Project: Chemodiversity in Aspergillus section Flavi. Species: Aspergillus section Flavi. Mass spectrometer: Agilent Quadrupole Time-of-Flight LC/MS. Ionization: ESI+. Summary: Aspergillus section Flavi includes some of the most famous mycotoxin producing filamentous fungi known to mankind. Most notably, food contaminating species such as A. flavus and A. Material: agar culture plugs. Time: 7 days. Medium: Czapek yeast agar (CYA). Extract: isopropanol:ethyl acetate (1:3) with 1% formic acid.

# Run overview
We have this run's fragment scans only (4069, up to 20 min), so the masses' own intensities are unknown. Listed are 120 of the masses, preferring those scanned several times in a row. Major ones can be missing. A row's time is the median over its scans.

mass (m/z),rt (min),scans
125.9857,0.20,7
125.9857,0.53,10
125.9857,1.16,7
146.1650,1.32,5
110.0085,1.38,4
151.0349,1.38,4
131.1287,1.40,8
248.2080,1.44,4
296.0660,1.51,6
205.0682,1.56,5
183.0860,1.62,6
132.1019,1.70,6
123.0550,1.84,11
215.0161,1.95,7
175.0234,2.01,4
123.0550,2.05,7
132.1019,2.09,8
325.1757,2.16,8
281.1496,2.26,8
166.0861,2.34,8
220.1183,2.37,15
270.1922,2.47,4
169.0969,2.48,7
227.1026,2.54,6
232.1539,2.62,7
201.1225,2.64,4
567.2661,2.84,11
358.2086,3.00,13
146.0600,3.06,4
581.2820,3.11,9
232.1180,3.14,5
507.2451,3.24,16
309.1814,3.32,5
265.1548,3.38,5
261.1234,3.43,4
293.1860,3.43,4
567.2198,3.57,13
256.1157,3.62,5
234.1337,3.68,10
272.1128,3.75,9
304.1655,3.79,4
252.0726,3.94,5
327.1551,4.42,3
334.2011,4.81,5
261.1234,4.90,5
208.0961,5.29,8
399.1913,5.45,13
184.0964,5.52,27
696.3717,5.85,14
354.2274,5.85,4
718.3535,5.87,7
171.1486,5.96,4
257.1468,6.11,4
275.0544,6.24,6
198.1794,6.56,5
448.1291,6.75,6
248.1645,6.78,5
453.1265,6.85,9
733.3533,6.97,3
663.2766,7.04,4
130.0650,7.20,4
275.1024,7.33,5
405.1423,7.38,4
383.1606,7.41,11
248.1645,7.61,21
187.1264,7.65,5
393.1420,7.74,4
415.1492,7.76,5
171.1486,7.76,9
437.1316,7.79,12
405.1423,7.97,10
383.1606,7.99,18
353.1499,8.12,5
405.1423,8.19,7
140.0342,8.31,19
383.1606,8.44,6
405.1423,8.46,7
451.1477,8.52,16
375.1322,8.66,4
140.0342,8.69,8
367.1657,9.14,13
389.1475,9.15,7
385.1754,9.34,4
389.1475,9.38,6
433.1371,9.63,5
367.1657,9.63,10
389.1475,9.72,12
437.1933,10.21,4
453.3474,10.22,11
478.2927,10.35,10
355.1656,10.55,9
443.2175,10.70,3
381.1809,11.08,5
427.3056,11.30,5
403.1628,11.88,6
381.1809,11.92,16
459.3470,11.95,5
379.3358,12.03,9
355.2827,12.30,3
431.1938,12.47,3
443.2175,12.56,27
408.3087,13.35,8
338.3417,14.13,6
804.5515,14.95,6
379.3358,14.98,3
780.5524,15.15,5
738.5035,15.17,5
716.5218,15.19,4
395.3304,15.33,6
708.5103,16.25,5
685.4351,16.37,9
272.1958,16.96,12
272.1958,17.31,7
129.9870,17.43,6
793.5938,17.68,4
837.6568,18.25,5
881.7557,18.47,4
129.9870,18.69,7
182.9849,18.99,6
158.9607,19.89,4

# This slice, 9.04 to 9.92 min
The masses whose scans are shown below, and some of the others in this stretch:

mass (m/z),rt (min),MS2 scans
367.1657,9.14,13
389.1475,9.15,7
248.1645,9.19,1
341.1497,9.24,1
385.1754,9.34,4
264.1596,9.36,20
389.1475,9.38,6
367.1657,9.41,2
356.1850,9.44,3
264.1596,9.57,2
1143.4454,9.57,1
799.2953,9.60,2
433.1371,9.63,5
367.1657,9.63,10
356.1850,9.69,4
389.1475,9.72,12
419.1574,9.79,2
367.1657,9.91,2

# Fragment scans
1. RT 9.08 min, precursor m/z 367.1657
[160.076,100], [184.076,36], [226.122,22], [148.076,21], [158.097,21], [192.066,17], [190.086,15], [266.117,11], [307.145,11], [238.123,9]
Neutral losses: C2H4O2 to 307.145. No confident formula. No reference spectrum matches.

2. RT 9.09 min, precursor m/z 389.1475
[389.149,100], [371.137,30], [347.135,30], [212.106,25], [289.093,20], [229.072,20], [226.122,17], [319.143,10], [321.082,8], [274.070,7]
Neutral losses: H2O to 371.137, C2H2O to 347.135. No confident formula. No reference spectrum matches.

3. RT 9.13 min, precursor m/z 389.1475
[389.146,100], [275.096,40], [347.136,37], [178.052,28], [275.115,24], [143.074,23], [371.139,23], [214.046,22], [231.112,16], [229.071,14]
C21H22N2NaO4+; most likely C21H22N2O4 as [M+Na]+. No structure assigned. Likely class: Isoindoles and derivatives. Another ion of the same compound would help confirm this.
Peaks: 214.046: C10H9NNaO3+; 229.071: C11H12NNaO3+•; 231.112: C13H15N2O2+; 275.115: C16H16N2NaO+; 347.136: C19H20N2NaO3+; 389.146: C21H22N2NaO4+ precursor

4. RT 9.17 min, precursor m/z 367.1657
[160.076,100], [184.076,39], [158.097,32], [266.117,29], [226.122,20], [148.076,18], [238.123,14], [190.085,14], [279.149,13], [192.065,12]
Comes out with scan 3, and the two masses fit one molecule, C21H22N2O4, as [M+Na]+ there and [M+H]+ here. From this scan alone: Neutral losses: C5H7NO3 to 238.123. Small ions: 158.097 C11H12N+. No confident formula. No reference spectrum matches.

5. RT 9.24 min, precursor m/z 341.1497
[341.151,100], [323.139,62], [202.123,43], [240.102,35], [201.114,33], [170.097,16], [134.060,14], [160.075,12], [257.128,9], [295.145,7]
C19H21N2O4+; most likely C19H20N2O4 as [M+H]+. No structure assigned.
Chance of each structure for C19H20N2O4 [M+H]+: CC(=O)C1=C(O)C2C3C(=O)c4c(N)cccc4CC3C(C)(C)N2C1=O (in silico): 0.22; something else: 0.78
Peaks: 134.060: C8H8NO+; 160.075: C10H10NO+; 170.097: C12H12N+; 201.114: C13H15NO+•; 202.123: C13H16NO+; 240.102: C15H14NO2+; 257.128: C15H17N2O2+; 323.139: C19H19N2O3+; 341.151: C19H21N2O4+ precursor

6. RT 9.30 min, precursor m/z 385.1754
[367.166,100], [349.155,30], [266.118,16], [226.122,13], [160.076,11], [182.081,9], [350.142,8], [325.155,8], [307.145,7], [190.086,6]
C21H25N2O5+; most likely C21H24N2O5 as [M+H]+. No structure assigned.

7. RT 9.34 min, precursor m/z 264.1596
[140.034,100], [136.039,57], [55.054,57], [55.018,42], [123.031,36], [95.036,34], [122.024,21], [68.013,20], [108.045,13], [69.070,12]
C15H22NO3+; most likely C15H21NO3 as [M+H]+. No structure assigned.
Chance of each structure for C15H21NO3 [M+H]+: Pyridoxatin, C=CC1CC(C)CC(C)C1c1c(O)ccn(O)c1=O: 0.48; C=C(C)C1CCC(C)CC1c1c(O)ccn(O)c1=O: 0.06; CC1CCC2C(C1)c1c(ccn(O)c1=O)OC2(C)C: 0.06; something else: 0.40
Peaks: 55.018: C3H3O+; 55.054: C4H7+; 68.013: C3H2NO+; 69.070: C5H9+; 95.036: C5H5NO+•; 108.045: C6H6NO+; 122.024: C6H4NO2+; 123.031: C6H5NO2+•; 136.039: C7H6NO2+; 140.034: C6H6NO3+

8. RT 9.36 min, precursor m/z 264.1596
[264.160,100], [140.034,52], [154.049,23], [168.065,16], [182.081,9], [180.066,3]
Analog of 2-hydroxy-6,6a,8,10-tetramethyl-6,7,8,9,10,10a-hexahydroisochromeno[4,3-c]pyridin-1-one (CC1CC(C)C2c3c(ccn(O)c3=O)OC(C)C2(C)C1); mass difference -14.0157, -CH2. Formula C15H21NO3, [M+H]+. Suggests one CH2 fewer (demethylated form or lower homolog). The link is tentative.
Peaks: 140.034: C6H6NO3+; 154.049: C7H8NO3+; 168.065: C8H10NO3+; 180.066: C9H10NO3+; 182.081: C9H12NO3+; 264.160: C15H22NO3+ precursor

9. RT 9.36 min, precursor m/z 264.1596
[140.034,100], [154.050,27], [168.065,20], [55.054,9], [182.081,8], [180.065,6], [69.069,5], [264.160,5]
The ion is C15H22NO3+.
Peaks: 55.054: C4H7+; 69.069: C5H9+; 140.034: C6H6NO3+; 154.050: C7H8NO3+; 168.065: C8H10NO3+; 180.065: C9H10NO3+; 182.081: C9H12NO3+; 264.160: C15H22NO3+ precursor

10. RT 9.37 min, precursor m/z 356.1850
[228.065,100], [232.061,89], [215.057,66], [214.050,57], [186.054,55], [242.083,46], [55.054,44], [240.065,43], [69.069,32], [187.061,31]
The ion is C21H26NO4+.
Peaks: 55.054: C4H7+; 69.069: C5H9+; 186.054: C11H8NO2+; 187.061: C11H9NO2+•; 214.050: C12H8NO3+; 215.057: C12H9NO3+•; 228.065: C13H10NO3+; 240.065: C14H10NO3+

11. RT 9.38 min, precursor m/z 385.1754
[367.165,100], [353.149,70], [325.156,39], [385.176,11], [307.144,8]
C21H25N2O5+; most likely C21H24N2O5 as [M+H]+. No structure assigned.
Peaks: 307.144: C19H19N2O2+; 353.149: C20H21N2O4+; 367.165: C21H23N2O4+; 385.176: C21H25N2O5+ precursor

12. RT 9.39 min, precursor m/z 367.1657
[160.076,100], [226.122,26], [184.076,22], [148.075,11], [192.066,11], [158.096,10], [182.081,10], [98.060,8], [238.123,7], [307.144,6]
C21H23N2O4+; most likely C21H22N2O4 as [M+H]+. No structure assigned.
Chance of each structure for C21H22N2O4 [M+H]+: Speradine a, CC(=O)C1=C(O)C2C3C4C(=O)N(C)c5cccc(c54)CC3C(C)(C)N2C1=O: 0.42; something else: 0.58
Peaks: 98.060: C5H8NO+; 148.075: C9H10NO+; 158.096: C11H12N+; 160.076: C10H10NO+; 182.081: C9H12NO3+; 184.076: C12H10NO+; 192.066: C10H10NO3+; 226.122: C15H16NO+; 238.123: C16H16NO+; 307.144: C19H19N2O2+

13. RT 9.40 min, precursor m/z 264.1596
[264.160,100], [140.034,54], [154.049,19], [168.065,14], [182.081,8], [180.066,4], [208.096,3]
The ion is C15H22NO3+.
Peaks: 140.034: C6H6NO3+; 154.049: C7H8NO3+; 168.065: C8H10NO3+; 180.066: C9H10NO3+; 182.081: C9H12NO3+; 208.096: C11H14NO3+; 264.160: C15H22NO3+ precursor

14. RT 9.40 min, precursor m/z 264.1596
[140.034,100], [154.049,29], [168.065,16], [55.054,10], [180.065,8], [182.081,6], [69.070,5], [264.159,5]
The ion is C15H22NO3+.
Peaks: 55.054: C4H7+; 69.070: C5H9+; 140.034: C6H6NO3+; 154.049: C7H8NO3+; 168.065: C8H10NO3+; 180.065: C9H10NO3+; 182.081: C9H12NO3+; 264.159: C15H22NO3+ precursor

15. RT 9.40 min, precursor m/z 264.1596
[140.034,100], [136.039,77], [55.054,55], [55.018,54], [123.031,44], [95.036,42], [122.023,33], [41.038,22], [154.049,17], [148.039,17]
The ion is C15H22NO3+.
Peaks: 41.038: C3H5+; 55.018: C3H3O+; 55.054: C4H7+; 95.036: C5H5NO+•; 122.023: C6H4NO2+; 123.031: C6H5NO2+•; 136.039: C7H6NO2+; 140.034: C6H6NO3+; 148.039: C8H6NO2+; 154.049: C7H8NO3+

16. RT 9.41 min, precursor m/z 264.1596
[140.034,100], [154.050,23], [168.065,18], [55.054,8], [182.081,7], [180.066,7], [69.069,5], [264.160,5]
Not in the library, but it fragments like 2-hydroxy-6,6a,8,10-tetramethyl-6,7,8,9,10,10a-hexahydroisochromeno[4,3-c]pyridin-1-one (CC1CC(C)C2c3c(ccn(O)c3=O)OC(C)C2(C)C1) offset by -14.0157 = -CH2. That gives C15H21NO3 ([M+H]+). Reads as one CH2 fewer (demethylated form or lower homolog). The formula is firmer than the structure.
Peaks: 140.034: C6H6NO3+; 154.050: C7H8NO3+; 168.065: C8H10NO3+; 180.066: C9H10NO3+; 182.081: C9H12NO3+; 264.160: C15H22NO3+ precursor

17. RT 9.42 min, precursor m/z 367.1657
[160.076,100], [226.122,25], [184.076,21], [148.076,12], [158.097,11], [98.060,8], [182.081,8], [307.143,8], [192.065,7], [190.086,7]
C21H23N2O4+; most likely C21H22N2O4 as [M+H]+. No structure assigned.
Chance of each structure for C21H22N2O4 [M+H]+: Speradine a, CC(=O)C1=C(O)C2C3C4C(=O)N(C)c5cccc(c54)CC3C(C)(C)N2C1=O: 0.42; something else: 0.58
Peaks: 98.060: C5H8NO+; 148.076: C9H10NO+; 158.097: C11H12N+; 160.076: C10H10NO+; 182.081: C9H12NO3+; 184.076: C12H10NO+; 190.086: C11H12NO2+; 192.065: C10H10NO3+; 226.122: C15H16NO+; 307.143: C19H19N2O2+

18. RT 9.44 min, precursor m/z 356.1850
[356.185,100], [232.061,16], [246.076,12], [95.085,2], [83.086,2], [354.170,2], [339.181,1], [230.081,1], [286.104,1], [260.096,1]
Best ion formula, uncertain: C21H26NO4+.
Peaks: 83.086: C6H11+; 95.085: C7H11+; 230.081: C13H12NO3+; 232.061: C12H10NO4+; 246.076: C13H12NO4+; 356.185: C21H26NO4+ precursor

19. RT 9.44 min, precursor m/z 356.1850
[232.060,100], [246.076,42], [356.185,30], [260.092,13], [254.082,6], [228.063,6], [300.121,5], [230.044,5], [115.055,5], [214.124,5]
The ion is C21H26NO4+.
Peaks: 230.044: C12H8NO4+; 232.060: C12H10NO4+; 246.076: C13H12NO4+; 260.092: C14H14NO4+; 300.121: C17H18NO4+; 356.185: C21H26NO4+ precursor

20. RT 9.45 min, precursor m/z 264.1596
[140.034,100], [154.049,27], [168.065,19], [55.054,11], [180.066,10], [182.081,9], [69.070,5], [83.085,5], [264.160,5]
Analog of 2-hydroxy-6,6a,8,10-tetramethyl-6,7,8,9,10,10a-hexahydroisochromeno[4,3-c]pyridin-1-one (CC1CC(C)C2c3c(ccn(O)c3=O)OC(C)C2(C)C1); mass difference -14.0157, -CH2. Likely C15H21NO3, observed as [M+H]+. Reads as one CH2 fewer (demethylated form or lower homolog). The link is tentative.
Peaks: 140.034: C6H6NO3+; 154.049: C7H8NO3+; 168.065: C8H10NO3+; 180.066: C9H10NO3+; 182.081: C9H12NO3+; 264.160: C15H22NO3+ precursor

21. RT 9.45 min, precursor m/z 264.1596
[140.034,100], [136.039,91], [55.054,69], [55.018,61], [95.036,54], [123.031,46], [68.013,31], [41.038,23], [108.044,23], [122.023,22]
C15H22NO3+; most likely C15H21NO3 as [M+H]+. No structure assigned.
Chance of each structure for C15H21NO3 [M+H]+: Pyridoxatin, C=CC1CC(C)CC(C)C1c1c(O)ccn(O)c1=O: 0.48; C=C(C)C1CCC(C)CC1c1c(O)ccn(O)c1=O: 0.06; CC1CCC2C(C1)c1c(ccn(O)c1=O)OC2(C)C: 0.06; something else: 0.40
Peaks: 41.038: C3H5+; 55.018: C3H3O+; 55.054: C4H7+; 68.013: C3H2NO+; 95.036: C5H5NO+•; 108.044: C6H6NO+; 122.023: C6H4NO2+; 123.031: C6H5NO2+•; 136.039: C7H6NO2+; 140.034: C6H6NO3+

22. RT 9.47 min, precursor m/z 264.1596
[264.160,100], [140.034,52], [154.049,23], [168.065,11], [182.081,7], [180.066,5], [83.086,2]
Level 3: related to the [M+H]+ ion of 2-hydroxy-6,6a,8,10-tetramethyl-6,7,8,9,10,10a-hexahydroisochromeno[4,3-c]pyridin-1-one, CC1CC(C)C2c3c(ccn(O)c3=O)OC(C)C2(C)C1, with -CH2 (-14.0157 Da). Ion C15H22NO3+, neutral C15H21NO3. Likely change: one CH2 fewer (demethylated form or lower homolog). The link is tentative.
Peaks: 140.034: C6H6NO3+; 154.049: C7H8NO3+; 168.065: C8H10NO3+; 180.066: C9H10NO3+; 182.081: C9H12NO3+; 264.160: C15H22NO3+ precursor

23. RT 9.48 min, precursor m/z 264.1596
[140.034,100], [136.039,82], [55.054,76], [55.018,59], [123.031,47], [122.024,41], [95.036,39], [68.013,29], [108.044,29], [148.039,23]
The ion is C15H22NO3+.
Peaks: 55.018: C3H3O+; 55.054: C4H7+; 68.013: C3H2NO+; 95.036: C5H5NO+•; 108.044: C6H6NO+; 122.024: C6H4NO2+; 123.031: C6H5NO2+•; 136.039: C7H6NO2+; 140.034: C6H6NO3+; 148.039: C8H6NO2+

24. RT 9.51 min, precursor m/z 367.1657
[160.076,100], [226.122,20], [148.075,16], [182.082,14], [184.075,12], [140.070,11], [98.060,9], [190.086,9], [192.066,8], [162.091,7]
C21H23N2O4+; most likely C21H22N2O4 as [M+H]+. No structure assigned.
Chance of each structure for C21H22N2O4 [M+H]+: Speradine a, CC(=O)C1=C(O)C2C3C4C(=O)N(C)c5cccc(c54)CC3C(C)(C)N2C1=O: 0.42; something else: 0.58
Peaks: 98.060: C5H8NO+; 140.070: C7H10NO2+; 148.075: C9H10NO+; 160.076: C10H10NO+; 162.091: C10H12NO+; 182.082: C9H12NO3+; 184.075: C12H10NO+; 190.086: C11H12NO2+; 192.066: C10H10NO3+; 226.122: C15H16NO+

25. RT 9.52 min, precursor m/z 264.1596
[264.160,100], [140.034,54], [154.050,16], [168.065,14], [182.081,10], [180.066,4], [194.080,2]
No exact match. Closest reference: 2-hydroxy-6,6a,8,10-tetramethyl-6,7,8,9,10,10a-hexahydroisochromeno[4,3-c]pyridin-1-one, CC1CC(C)C2c3c(ccn(O)c3=O)OC(C)C2(C)C1 ([M+H]+ 278.1751), shifted by -14.0157 (-CH2). That gives C15H21NO3 ([M+H]+). Suggests one CH2 fewer (demethylated form or lower homolog). The formula is firmer than the structure.
Peaks: 140.034: C6H6NO3+; 154.050: C7H8NO3+; 168.065: C8H10NO3+; 180.066: C9H10NO3+; 182.081: C9H12NO3+; 194.080: C10H12NO3+; 264.160: C15H22NO3+ precursor

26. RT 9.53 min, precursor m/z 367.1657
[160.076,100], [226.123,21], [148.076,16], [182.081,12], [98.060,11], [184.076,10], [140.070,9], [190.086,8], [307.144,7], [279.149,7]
C21H23N2O4+; most likely C21H22N2O4 as [M+H]+. No structure assigned.
Chance of each structure for C21H22N2O4 [M+H]+: Speradine a, CC(=O)C1=C(O)C2C3C4C(=O)N(C)c5cccc(c54)CC3C(C)(C)N2C1=O: 0.42; something else: 0.58
Peaks: 98.060: C5H8NO+; 140.070: C7H10NO2+; 148.076: C9H10NO+; 160.076: C10H10NO+; 182.081: C9H12NO3+; 184.076: C12H10NO+; 190.086: C11H12NO2+; 226.123: C15H16NO+; 279.149: C18H19N2O+; 307.144: C19H19N2O2+

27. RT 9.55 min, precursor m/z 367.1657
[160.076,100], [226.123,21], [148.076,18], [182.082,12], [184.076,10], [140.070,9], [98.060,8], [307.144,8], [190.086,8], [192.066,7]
C21H23N2O4+; most likely C21H22N2O4 as [M+H]+. No structure assigned.
Chance of each structure for C21H22N2O4 [M+H]+: Speradine a, CC(=O)C1=C(O)C2C3C4C(=O)N(C)c5cccc(c54)CC3C(C)(C)N2C1=O: 0.42; something else: 0.58
Peaks: 98.060: C5H8NO+; 140.070: C7H10NO2+; 148.076: C9H10NO+; 160.076: C10H10NO+; 184.076: C12H10NO+; 190.086: C11H12NO2+; 192.066: C10H10NO3+; 226.123: C15H16NO+; 307.144: C19H19N2O2+

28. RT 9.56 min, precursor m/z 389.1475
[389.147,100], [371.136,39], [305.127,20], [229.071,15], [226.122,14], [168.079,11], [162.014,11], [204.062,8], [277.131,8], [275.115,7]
Best ion formula, uncertain: C21H22N2NaO4+. A better scan would help confirm this.
Peaks: 168.079: C12H10N+; 204.062: C9H11NNaO3+; 226.122: C15H16NO+; 229.071: C11H12NNaO3+•; 275.115: C16H16N2NaO+; 277.131: C16H18N2NaO+; 305.127: C19H17N2O2+; 371.136: C21H20N2NaO3+; 389.147: C21H22N2NaO4+ precursor

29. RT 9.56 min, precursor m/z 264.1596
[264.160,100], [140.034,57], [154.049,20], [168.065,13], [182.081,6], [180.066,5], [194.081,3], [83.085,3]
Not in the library, but it fragments like 2-hydroxy-6,6a,8,10-tetramethyl-6,7,8,9,10,10a-hexahydroisochromeno[4,3-c]pyridin-1-one (CC1CC(C)C2c3c(ccn(O)c3=O)OC(C)C2(C)C1) offset by -14.0157 = -CH2. Likely C15H21NO3, observed as [M+H]+. Likely change: one CH2 fewer (demethylated form or lower homolog). The scaffold is a hypothesis.
Peaks: 140.034: C6H6NO3+; 154.049: C7H8NO3+; 168.065: C8H10NO3+; 180.066: C9H10NO3+; 182.081: C9H12NO3+; 194.081: C10H12NO3+; 264.160: C15H22NO3+ precursor

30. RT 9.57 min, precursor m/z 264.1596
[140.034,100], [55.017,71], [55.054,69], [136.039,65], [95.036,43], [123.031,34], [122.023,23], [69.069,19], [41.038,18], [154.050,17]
C15H22NO3+; most likely C15H21NO3 as [M+H]+. No structure assigned.
Chance of each structure for C15H21NO3 [M+H]+: Pyridoxatin, C=CC1CC(C)CC(C)C1c1c(O)ccn(O)c1=O: 0.48; C=C(C)C1CCC(C)CC1c1c(O)ccn(O)c1=O: 0.06; CC1CCC2C(C1)c1c(ccn(O)c1=O)OC2(C)C: 0.06; something else: 0.40
Peaks: 41.038: C3H5+; 55.017: C3H3O+; 55.054: C4H7+; 69.069: C5H9+; 95.036: C5H5NO+•; 122.023: C6H4NO2+; 123.031: C6H5NO2+•; 136.039: C7H6NO2+; 140.034: C6H6NO3+; 154.050: C7H8NO3+

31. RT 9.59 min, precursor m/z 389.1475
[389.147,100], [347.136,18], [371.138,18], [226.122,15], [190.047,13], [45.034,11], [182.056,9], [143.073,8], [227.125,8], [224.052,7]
The ion is C21H22N2NaO4+. Another ion of the same compound would help confirm this.
Peaks: 45.034: C2H5O+; 143.073: C10H9N+•; 182.056: C10H9NNaO+; 190.047: C8H9NNaO3+; 226.122: C15H16NO+; 347.136: C19H20N2NaO3+; 389.147: C21H22N2NaO4+ precursor

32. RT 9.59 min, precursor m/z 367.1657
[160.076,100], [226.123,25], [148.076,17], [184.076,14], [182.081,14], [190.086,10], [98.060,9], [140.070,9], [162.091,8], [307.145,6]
C21H23N2O4+; most likely C21H22N2O4 as [M+H]+. No structure assigned.
Chance of each structure for C21H22N2O4 [M+H]+: Speradine a, CC(=O)C1=C(O)C2C3C4C(=O)N(C)c5cccc(c54)CC3C(C)(C)N2C1=O: 0.42; something else: 0.58
Peaks: 98.060: C5H8NO+; 140.070: C7H10NO2+; 148.076: C9H10NO+; 160.076: C10H10NO+; 162.091: C10H12NO+; 182.081: C9H12NO3+; 184.076: C12H10NO+; 190.086: C11H12NO2+; 226.123: C15H16NO+

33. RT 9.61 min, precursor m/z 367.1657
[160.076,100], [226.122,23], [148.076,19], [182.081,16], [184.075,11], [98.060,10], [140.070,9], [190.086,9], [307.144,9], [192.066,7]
C21H23N2O4+; most likely C21H22N2O4 as [M+H]+. No structure assigned.
Chance of each structure for C21H22N2O4 [M+H]+: Speradine a, CC(=O)C1=C(O)C2C3C4C(=O)N(C)c5cccc(c54)CC3C(C)(C)N2C1=O: 0.42; something else: 0.58
Peaks: 98.060: C5H8NO+; 140.070: C7H10NO2+; 148.076: C9H10NO+; 160.076: C10H10NO+; 182.081: C9H12NO3+; 184.075: C12H10NO+; 190.086: C11H12NO2+; 192.066: C10H10NO3+; 226.122: C15H16NO+; 307.144: C19H19N2O2+

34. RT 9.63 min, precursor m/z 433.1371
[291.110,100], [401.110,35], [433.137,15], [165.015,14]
C22H22N2NaO6+; most likely C22H22N2O6 as [M+Na]+. No structure assigned.
Peaks: 165.015: C6H6NaO4+; 291.110: C16H16N2NaO2+; 401.110: C21H18N2NaO5+; 433.137: C22H22N2NaO6+ precursor

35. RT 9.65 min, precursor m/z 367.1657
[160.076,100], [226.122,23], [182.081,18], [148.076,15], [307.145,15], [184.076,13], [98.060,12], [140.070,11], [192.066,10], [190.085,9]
C21H23N2O4+; most likely C21H22N2O4 as [M+H]+. No structure assigned.
Chance of each structure for C21H22N2O4 [M+H]+: Speradine a, CC(=O)C1=C(O)C2C3C4C(=O)N(C)c5cccc(c54)CC3C(C)(C)N2C1=O: 0.42; something else: 0.58
Peaks: 98.060: C5H8NO+; 140.070: C7H10NO2+; 148.076: C9H10NO+; 160.076: C10H10NO+; 182.081: C9H12NO3+; 190.085: C11H12NO2+; 192.066: C10H10NO3+; 226.122: C15H16NO+; 307.145: C19H19N2O2+

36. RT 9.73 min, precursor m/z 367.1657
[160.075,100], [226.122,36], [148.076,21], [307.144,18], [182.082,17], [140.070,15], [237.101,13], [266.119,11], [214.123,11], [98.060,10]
C21H23N2O4+; most likely C21H22N2O4 as [M+H]+. No structure assigned.
Chance of each structure for C21H22N2O4 [M+H]+: Speradine a, CC(=O)C1=C(O)C2C3C4C(=O)N(C)c5cccc(c54)CC3C(C)(C)N2C1=O: 0.42; something else: 0.58
Peaks: 98.060: C5H8NO+; 140.070: C7H10NO2+; 148.076: C9H10NO+; 160.075: C10H10NO+; 214.123: C14H16NO+; 226.122: C15H16NO+; 237.101: C15H13N2O+; 307.144: C19H19N2O2+

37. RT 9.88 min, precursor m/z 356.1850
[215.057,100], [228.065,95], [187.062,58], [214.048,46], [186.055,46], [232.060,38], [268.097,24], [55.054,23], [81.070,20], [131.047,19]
The ion is C21H26NO4+.
Peaks: 55.054: C4H7+; 81.070: C6H9+; 186.055: C11H8NO2+; 187.062: C11H9NO2+•; 214.048: C12H8NO3+; 215.057: C12H9NO3+•; 228.065: C13H10NO3+; 232.060: C12H10NO4+; 268.097: C16H14NO3+

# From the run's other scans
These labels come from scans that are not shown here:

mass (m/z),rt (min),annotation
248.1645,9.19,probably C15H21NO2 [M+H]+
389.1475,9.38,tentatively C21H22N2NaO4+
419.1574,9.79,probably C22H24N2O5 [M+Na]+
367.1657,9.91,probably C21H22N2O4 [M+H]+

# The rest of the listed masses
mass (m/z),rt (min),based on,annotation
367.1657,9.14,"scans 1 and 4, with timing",probably [M+H]+ of the molecule that gives 389.1475 (C21H22N2O4)
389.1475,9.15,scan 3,probably C21H22N2O4 [M+Na]+
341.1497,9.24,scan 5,probably C19H20N2O4 [M+H]+
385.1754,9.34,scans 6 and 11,probably C21H24N2O5 [M+H]+
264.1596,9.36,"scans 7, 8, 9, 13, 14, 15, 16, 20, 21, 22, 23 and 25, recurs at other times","probably C15H21NO3 [M+H]+ (perhaps background, or a peak's tail)"
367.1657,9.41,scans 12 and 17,probably C21H22N2O4 [M+H]+
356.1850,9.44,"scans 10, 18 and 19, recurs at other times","C21H26NO4+ (perhaps background, or a peak's tail)"
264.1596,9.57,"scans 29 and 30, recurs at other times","probably C15H21NO3 [M+H]+ (perhaps background, or a peak's tail)"
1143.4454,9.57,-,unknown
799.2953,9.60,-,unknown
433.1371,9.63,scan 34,probably C22H22N2O6 [M+Na]+
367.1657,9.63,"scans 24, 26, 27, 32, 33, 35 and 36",probably C21H22N2O4 [M+H]+
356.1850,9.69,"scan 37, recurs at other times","C21H26NO4+ (perhaps background, or a peak's tail)"
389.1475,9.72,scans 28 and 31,tentatively C21H22N2NaO4+

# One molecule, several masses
- At 9.15 min, 2 masses probably come from one molecule, C21H22N2O4: 389.1475 [M+Na]+ and 367.1657 [M+H]+.